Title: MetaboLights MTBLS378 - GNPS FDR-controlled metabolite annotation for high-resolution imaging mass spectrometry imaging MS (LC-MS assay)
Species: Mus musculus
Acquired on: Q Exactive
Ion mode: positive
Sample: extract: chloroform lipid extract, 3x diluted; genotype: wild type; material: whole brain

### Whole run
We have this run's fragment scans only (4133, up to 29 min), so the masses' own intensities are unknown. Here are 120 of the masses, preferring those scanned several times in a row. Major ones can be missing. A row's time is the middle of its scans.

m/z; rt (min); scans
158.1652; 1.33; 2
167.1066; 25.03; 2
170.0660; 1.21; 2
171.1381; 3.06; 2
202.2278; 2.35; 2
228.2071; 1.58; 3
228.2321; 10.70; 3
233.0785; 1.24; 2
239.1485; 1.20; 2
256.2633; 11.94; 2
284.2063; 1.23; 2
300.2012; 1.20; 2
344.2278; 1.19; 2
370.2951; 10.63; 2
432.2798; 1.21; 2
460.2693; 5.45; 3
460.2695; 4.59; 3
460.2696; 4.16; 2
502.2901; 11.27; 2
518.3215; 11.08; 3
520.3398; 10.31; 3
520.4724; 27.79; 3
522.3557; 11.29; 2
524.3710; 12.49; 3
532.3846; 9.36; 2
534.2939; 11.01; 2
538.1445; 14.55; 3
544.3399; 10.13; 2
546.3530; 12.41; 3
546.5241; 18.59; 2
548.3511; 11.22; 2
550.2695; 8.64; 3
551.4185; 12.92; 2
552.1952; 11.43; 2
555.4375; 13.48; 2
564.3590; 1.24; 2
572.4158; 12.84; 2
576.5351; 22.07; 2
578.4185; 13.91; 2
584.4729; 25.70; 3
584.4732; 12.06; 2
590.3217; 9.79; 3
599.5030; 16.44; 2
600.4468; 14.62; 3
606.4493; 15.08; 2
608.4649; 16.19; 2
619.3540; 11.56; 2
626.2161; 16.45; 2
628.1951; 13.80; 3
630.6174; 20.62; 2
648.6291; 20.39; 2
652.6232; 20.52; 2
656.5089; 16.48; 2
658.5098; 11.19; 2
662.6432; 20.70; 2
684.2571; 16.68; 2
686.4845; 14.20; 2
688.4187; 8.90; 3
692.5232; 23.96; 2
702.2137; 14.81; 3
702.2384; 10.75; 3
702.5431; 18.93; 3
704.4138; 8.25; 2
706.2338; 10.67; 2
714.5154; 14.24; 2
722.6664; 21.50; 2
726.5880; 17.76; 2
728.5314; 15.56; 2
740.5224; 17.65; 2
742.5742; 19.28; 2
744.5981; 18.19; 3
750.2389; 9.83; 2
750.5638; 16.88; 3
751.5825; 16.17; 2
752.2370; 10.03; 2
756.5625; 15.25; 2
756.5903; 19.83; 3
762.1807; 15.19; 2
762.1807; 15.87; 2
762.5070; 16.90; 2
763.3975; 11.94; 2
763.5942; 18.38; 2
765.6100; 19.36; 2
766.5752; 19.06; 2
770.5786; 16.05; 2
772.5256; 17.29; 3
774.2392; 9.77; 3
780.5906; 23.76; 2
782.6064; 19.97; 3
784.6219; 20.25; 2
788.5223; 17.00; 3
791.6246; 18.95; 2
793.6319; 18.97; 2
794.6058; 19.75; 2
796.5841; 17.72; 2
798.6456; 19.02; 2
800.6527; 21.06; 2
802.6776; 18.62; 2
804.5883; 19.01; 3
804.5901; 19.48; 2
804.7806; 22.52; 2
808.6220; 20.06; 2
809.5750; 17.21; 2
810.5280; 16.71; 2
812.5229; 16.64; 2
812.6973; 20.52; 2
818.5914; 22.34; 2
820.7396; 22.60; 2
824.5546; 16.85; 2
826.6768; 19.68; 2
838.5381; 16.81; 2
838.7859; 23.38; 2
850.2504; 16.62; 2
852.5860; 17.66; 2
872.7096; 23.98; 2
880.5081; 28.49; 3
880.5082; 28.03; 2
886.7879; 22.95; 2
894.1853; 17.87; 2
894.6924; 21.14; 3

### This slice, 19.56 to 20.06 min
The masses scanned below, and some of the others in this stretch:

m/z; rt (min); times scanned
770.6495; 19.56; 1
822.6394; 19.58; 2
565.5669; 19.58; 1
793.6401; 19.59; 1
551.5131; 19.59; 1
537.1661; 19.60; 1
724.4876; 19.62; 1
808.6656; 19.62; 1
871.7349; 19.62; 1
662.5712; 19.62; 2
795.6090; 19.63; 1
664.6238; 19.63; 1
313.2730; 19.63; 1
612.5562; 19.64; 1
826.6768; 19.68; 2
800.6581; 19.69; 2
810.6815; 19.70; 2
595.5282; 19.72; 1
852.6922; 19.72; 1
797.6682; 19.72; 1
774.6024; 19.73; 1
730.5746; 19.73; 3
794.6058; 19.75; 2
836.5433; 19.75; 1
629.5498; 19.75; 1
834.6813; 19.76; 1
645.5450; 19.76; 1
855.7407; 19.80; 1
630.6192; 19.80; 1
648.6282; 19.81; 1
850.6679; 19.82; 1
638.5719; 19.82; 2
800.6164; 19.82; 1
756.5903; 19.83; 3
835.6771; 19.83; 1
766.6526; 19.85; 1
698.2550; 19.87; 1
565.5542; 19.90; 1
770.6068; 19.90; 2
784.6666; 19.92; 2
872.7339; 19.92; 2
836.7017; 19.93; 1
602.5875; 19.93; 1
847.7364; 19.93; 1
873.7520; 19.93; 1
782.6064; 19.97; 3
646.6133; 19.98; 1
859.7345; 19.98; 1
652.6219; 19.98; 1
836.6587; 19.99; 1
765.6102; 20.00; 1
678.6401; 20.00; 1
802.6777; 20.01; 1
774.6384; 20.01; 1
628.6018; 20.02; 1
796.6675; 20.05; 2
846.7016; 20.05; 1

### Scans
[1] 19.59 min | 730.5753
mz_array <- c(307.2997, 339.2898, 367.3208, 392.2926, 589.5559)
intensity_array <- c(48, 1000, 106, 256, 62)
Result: C41H81NO7P+; most likely C41H80NO7P as [M+H]+. No structure assigned. Likely class: Glycerophospholipids.
Peak formulas, by exact mass:
589.5559 = C39H73O3+
392.2926 = C20H43NO4P+
367.3208 = C23H43O3+
339.2898 = C21H39O3+
307.2997 = C21H39O+

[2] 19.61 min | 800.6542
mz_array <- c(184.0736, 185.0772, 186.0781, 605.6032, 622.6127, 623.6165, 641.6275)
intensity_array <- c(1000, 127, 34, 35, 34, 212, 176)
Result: Level 3: PC O-38:2 | C46H90NO7P | [M+H]+.

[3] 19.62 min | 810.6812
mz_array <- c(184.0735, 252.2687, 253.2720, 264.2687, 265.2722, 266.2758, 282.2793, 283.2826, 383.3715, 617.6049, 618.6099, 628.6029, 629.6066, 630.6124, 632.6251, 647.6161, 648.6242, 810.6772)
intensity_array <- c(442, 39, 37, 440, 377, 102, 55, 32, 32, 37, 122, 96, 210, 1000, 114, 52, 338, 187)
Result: hexosylceramide; HexCer 18:1;O2/24:1; C48H91NO8; [M+H]+.
Peak formulas, by exact mass:
810.6772 = C48H92NO8+ precursor
632.6251 = C46H80+•
630.6124 = C46H78+•
629.6066 = C39H81O5+
628.6029 = C42H78NO2+
618.6099 = C45H78+•
282.2793 = C18H36NO+
264.2687 = C18H34N+

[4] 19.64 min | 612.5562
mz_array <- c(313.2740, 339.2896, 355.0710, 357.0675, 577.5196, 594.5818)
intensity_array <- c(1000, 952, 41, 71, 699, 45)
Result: DG 16:0_18:1, C37H70O5, [M+NH4]+; diacylglycerol by its class-specific fragments.
Peak formulas, by exact mass:
577.5196 = C37H69O4+ (H2O + NH3 lost)
339.2896 = C21H39O3+
313.2740 = C19H37O3+

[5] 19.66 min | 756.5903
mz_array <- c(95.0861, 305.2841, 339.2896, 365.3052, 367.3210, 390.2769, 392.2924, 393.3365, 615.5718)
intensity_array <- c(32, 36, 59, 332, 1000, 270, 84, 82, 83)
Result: C43H83NO7P+; most likely C43H82NO7P as [M+H]+. No structure assigned. Likely class: Glycerophospholipids.
Peak formulas, by exact mass:
615.5718 = C41H75O3+
393.3365 = C25H45O3+
392.2924 = C20H43NO4P+
390.2769 = C20H41NO4P+
367.3210 = C23H43O3+
365.3052 = C23H41O3+
339.2896 = C21H39O3+

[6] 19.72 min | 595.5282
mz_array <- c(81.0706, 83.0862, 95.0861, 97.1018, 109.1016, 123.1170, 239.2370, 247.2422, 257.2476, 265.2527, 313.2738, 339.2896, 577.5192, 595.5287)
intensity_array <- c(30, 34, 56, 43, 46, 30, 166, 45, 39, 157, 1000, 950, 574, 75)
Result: Appears at about the same time as scan 4, and together they fit one molecule, C37H70O5, as [M+NH4]+ there and [M+H]+ here. That would make the ion C37H71O5+.
Peak formulas, by exact mass:
595.5287 = C37H71O5+ precursor
577.5192 = C37H69O4+ (H2O lost)
339.2896 = C21H39O3+
313.2738 = C19H37O3+
265.2527 = C18H33O+
247.2422 = C18H31+
239.2370 = C16H31O+
109.1016 = C8H13+
97.1018 = C7H13+
95.0861 = C7H11+

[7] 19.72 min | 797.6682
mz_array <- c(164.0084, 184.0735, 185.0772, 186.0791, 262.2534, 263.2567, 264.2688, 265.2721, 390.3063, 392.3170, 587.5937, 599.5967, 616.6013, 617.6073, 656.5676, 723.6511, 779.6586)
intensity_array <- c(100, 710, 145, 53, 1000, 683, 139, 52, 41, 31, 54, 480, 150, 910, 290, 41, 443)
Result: Precursor loses H2O to 779.6586, C6H12O6 to 617.6073.

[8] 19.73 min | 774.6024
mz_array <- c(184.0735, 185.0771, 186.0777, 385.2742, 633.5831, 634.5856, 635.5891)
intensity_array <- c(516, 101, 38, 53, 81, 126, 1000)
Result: The ion is C43H85NO8P+. Likely class: Glycerophospholipids.
Peak formulas, by exact mass:
633.5831 = C41H77O4+
385.2742 = C25H37O3+

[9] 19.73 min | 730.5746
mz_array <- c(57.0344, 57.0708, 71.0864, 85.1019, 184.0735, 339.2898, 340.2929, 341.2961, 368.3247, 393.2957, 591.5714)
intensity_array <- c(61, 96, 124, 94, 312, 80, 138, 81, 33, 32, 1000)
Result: The ion is C41H81NO7P+. Likely class: Glycerophospholipids.
Peak formulas, by exact mass:
591.5714 = C39H75O3+
339.2898 = C21H39O3+
85.1019 = C6H13+
71.0864 = C5H11+
57.0708 = C4H9+
57.0344 = C3H5O+

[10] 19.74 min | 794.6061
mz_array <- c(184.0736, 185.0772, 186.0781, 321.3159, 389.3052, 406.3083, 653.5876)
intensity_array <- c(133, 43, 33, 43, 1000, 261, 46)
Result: The ion is C46H85NO7P+. Likely class: Glycerophospholipids.
Peak formulas, by exact mass:
653.5876 = C44H77O3+
406.3083 = C21H45NO4P+
389.3052 = C25H41O3+
321.3159 = C22H41O+

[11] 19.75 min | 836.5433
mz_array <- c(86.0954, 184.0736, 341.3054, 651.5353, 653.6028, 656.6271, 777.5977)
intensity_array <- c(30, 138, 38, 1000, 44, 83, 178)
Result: Lipid: PS 40:6 (C46H78NO10P, [M+H]+). Sum composition; the individual chains are not resolved.

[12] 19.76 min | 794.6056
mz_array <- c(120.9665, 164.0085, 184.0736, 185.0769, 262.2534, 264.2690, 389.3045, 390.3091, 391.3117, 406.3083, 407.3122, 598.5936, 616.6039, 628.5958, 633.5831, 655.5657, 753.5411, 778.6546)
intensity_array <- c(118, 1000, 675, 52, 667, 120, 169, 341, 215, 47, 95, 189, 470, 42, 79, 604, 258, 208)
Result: Level 3: PC O-38:5 | C46H84NO7P | [M+H]+. Sum composition; the individual chains are not resolved.
Peak formulas, by exact mass:
655.5657 = C43H75O4+
633.5831 = C41H77O4+
616.6039 = C41H78NO2+
598.5936 = C41H76NO+
406.3083 = C21H45NO4P+
389.3045 = C25H41O3+
264.2690 = C18H34N+
262.2534 = C18H32N+

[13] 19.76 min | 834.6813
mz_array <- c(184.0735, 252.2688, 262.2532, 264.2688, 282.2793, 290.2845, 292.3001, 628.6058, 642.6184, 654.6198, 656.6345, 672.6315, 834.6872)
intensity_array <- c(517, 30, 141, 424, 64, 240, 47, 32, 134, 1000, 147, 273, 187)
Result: Precursor loses C6H10O5 to 672.6315, C6H12O6 to 654.6198.

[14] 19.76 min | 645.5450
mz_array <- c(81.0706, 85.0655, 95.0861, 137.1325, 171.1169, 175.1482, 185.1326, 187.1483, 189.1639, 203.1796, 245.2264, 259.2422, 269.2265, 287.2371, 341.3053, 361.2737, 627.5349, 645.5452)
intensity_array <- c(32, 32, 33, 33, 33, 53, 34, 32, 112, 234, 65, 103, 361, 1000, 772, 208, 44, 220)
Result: C41H73O5+; most likely C41H72O5 as [M+H]+. No structure assigned. Likely class: Glycerolipids.
Peak formulas, by exact mass:
645.5452 = C41H73O5+ precursor
627.5349 = C41H71O4+ (H2O lost)
361.2737 = C23H37O3+
341.3053 = C21H41O3+
287.2371 = C20H31O+
269.2265 = C20H29+
259.2422 = C19H31+
245.2264 = C18H29+
203.1796 = C15H23+
189.1639 = C14H21+
175.1482 = C13H19+

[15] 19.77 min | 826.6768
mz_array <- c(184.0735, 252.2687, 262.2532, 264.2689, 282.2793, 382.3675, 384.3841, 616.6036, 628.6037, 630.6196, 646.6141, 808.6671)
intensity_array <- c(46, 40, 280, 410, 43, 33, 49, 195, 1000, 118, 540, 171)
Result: C48H92NO9+; most likely C48H91NO9 as [M+H]+. No structure assigned.
Peak formulas, by exact mass:
808.6671 = C48H90NO8+ (H2O lost)
646.6141 = C42H80NO3+
630.6196 = C42H80NO2+
628.6037 = C42H78NO2+
616.6036 = C41H78NO2+
384.3841 = C24H50NO2+
282.2793 = C18H36NO+
264.2689 = C18H34N+
262.2532 = C18H32N+

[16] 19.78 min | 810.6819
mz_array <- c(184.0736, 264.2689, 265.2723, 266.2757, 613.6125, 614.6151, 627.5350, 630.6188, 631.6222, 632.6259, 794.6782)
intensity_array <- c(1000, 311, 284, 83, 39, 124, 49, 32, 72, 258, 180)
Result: The fragments point to hexosylceramide: HexCer 18:1;O2/24:1, C48H91NO8, [M+H]+.
Peak formulas, by exact mass:
632.6259 = C46H80+•
264.2689 = C18H34N+

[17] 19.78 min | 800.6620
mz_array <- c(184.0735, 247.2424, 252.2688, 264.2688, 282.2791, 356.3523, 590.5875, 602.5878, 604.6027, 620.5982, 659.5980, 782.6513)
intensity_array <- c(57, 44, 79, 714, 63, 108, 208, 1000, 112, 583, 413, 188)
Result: C46H90NO9+; most likely C46H89NO9 as [M+H]+. No structure assigned. Likely class: Fatty Acyls.
Peak formulas, by exact mass:
782.6513 = C46H88NO8+ (H2O lost)
659.5980 = C43H79O4+
620.5982 = C40H78NO3+
604.6027 = C40H78NO2+
602.5878 = C40H76NO2+
590.5875 = C39H76NO2+
356.3523 = C22H46NO2+
282.2791 = C18H36NO+
264.2688 = C18H34N+
252.2688 = C17H34N+
247.2424 = C18H31+

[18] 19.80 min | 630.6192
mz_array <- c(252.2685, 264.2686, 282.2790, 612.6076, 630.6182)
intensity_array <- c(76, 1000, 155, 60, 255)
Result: The ion is C42H80NO2+. Likely class: Sphingolipids.
Peak formulas, by exact mass:
630.6182 = C42H80NO2+ precursor
612.6076 = C42H78NO+ (H2O lost)
282.2790 = C18H36NO+
264.2686 = C18H34N+
252.2685 = C17H34N+

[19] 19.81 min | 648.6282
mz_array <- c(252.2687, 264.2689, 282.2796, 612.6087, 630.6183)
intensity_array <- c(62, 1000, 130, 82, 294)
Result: [M+H]+ of Cer 18:1;O2/24:1, C42H81NO3 (rule-based lipid annotation). Double-bond positions are not determined.
Peak formulas, by exact mass:
630.6183 = C42H80NO2+ (H2O lost)
612.6087 = C42H78NO+ (2 H2O lost)
282.2796 = C18H36NO+
264.2689 = C18H34N+
252.2687 = C17H34N+

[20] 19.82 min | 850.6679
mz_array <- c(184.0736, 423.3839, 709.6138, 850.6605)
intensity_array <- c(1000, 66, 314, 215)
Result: C50H93NO7P+; most likely C50H92NO7P as [M+H]+. No structure assigned. Likely class: Glycerophospholipids.
Peak formulas, by exact mass:
850.6605 = C50H93NO7P+ precursor
423.3839 = C27H51O3+

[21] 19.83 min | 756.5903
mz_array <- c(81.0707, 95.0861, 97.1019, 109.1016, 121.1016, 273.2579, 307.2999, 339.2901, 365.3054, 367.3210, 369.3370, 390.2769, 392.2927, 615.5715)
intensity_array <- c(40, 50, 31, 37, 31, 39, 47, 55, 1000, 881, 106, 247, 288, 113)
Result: C43H83NO7P+; most likely C43H82NO7P as [M+H]+. No structure assigned. Likely class: Glycerophospholipids.
Peak formulas, by exact mass:
615.5715 = C41H75O3+
392.2927 = C20H43NO4P+
390.2769 = C20H41NO4P+
369.3370 = C23H45O3+
367.3210 = C23H43O3+
365.3054 = C23H41O3+
339.2901 = C21H39O3+
307.2999 = C21H39O+
95.0861 = C7H11+
81.0707 = C6H9+

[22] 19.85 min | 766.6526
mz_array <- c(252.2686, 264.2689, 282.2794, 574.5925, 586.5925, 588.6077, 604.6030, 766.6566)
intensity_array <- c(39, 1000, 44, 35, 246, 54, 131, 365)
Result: The ion is C46H88NO7+.
Peak formulas, by exact mass:
766.6566 = C46H88NO7+ precursor
604.6030 = C40H78NO2+
588.6077 = C40H78NO+
586.5925 = C40H76NO+
282.2794 = C18H36NO+
264.2689 = C18H34N+

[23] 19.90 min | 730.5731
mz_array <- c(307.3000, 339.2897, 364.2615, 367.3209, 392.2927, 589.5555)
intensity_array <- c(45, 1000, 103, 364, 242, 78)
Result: C41H81NO7P+; most likely C41H80NO7P as [M+H]+. No structure assigned. Likely class: Glycerophospholipids.
Peak formulas, by exact mass:
589.5555 = C39H73O3+
392.2927 = C20H43NO4P+
367.3209 = C23H43O3+
364.2615 = C18H39NO4P+
339.2897 = C21H39O3+
307.3000 = C21H39O+

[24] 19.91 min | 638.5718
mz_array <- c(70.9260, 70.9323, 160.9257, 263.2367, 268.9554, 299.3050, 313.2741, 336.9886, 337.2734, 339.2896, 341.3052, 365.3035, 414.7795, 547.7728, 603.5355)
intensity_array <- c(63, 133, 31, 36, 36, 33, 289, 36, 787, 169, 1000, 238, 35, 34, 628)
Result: Lipid: DG 18:0_18:2 (C39H72O5, [M+NH4]+).
Peak formulas, by exact mass:
603.5355 = C39H71O4+ (H2O + NH3 lost)
341.3052 = C21H41O3+
339.2896 = C21H39O3+
337.2734 = C21H37O3+
313.2741 = C19H37O3+

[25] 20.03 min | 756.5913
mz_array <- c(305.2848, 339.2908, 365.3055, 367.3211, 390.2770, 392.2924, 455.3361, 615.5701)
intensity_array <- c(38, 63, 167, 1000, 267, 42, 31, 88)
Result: C43H83NO7P+; most likely C43H82NO7P as [M+H]+. No structure assigned. Likely class: Glycerophospholipids.
Peak formulas, by exact mass:
615.5701 = C41H75O3+
392.2924 = C20H43NO4P+
390.2770 = C20H41NO4P+
367.3211 = C23H43O3+
365.3055 = C23H41O3+
339.2908 = C21H39O3+

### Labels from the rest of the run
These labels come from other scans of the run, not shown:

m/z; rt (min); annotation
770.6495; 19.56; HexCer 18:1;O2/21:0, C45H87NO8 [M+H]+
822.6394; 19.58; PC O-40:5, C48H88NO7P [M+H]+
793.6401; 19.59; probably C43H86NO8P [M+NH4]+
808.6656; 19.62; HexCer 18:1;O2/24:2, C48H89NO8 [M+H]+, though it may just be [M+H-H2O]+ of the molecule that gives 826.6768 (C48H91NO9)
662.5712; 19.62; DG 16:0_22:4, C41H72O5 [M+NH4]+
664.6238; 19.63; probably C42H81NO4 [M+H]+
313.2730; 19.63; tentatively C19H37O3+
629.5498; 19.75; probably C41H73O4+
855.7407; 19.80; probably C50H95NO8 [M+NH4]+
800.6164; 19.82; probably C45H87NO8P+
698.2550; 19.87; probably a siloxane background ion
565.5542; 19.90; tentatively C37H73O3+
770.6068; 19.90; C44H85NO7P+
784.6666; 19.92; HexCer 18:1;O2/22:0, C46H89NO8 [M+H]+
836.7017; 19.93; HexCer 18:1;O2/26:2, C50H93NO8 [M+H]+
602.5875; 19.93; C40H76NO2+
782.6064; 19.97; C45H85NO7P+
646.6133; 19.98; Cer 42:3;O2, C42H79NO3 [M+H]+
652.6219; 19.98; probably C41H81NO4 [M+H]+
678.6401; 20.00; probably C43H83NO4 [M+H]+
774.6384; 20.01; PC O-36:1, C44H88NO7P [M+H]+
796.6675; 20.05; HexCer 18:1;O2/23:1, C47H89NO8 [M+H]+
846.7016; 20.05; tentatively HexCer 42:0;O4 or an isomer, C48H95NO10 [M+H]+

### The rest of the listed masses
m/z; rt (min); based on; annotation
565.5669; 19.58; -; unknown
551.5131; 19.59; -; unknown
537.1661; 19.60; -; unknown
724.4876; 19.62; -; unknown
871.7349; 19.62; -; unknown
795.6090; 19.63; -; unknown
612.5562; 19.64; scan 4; DG 16:0_18:1, C37H70O5 [M+NH4]+
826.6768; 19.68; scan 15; probably C48H91NO9 [M+H]+
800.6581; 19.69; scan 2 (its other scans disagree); PC O-38:2, C46H90NO7P [M+H]+
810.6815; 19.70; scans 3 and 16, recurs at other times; HexCer 18:1;O2/24:1, C48H91NO8 [M+H]+ (perhaps background, or a peak's tail)
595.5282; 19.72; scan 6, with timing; probably [M+H]+ of the molecule that gives 612.5562 (DG 16:0_18:1)
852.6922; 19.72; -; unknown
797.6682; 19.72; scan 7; unknown
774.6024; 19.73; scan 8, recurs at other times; C43H85NO8P+ (perhaps background, or a peak's tail)
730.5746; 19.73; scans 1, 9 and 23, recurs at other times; probably C41H80NO7P [M+H]+ (perhaps background, or a peak's tail)
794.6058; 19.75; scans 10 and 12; PC O-38:5, C46H84NO7P [M+H]+
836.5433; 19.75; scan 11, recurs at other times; PS 40:6, C46H78NO10P [M+H]+ (perhaps background, or a peak's tail)
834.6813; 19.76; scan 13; unknown
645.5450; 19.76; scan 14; probably C41H72O5 [M+H]+
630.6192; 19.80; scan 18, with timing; probably [M+H-H2O]+ of the molecule that gives 648.6282 (Cer 18:1;O2/24:1)
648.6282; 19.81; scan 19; Cer 18:1;O2/24:1, C42H81NO3 [M+H]+
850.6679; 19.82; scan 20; probably C50H92NO7P [M+H]+
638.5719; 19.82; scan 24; DG 18:0_18:2, C39H72O5 [M+NH4]+
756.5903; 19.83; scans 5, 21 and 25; probably C43H82NO7P [M+H]+
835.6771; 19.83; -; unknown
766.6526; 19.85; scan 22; C46H88NO7+
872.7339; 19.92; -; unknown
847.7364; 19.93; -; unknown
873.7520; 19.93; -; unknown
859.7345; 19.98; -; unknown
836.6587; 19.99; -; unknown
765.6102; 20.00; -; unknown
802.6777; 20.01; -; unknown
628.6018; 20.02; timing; probably [M+H-H2O]+ of the molecule that gives 646.6133 (Cer 42:3;O2)

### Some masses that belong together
- At 19.64 min, 2 masses probably come from one molecule, DG 16:0_18:1 (C37H70O5): 612.5562 [M+NH4]+ and 595.5282 [M+H]+.
- At 19.81 min, 2 masses probably come from one molecule, Cer 18:1;O2/24:1 (C42H81NO3): 648.6282 [M+H]+ and 630.6192 [M+H-H2O]+.
- At 19.98 min, 2 masses probably come from one molecule, Cer 42:3;O2 (C42H79NO3): 646.6133 [M+H]+ and 628.6018 [M+H-H2O]+.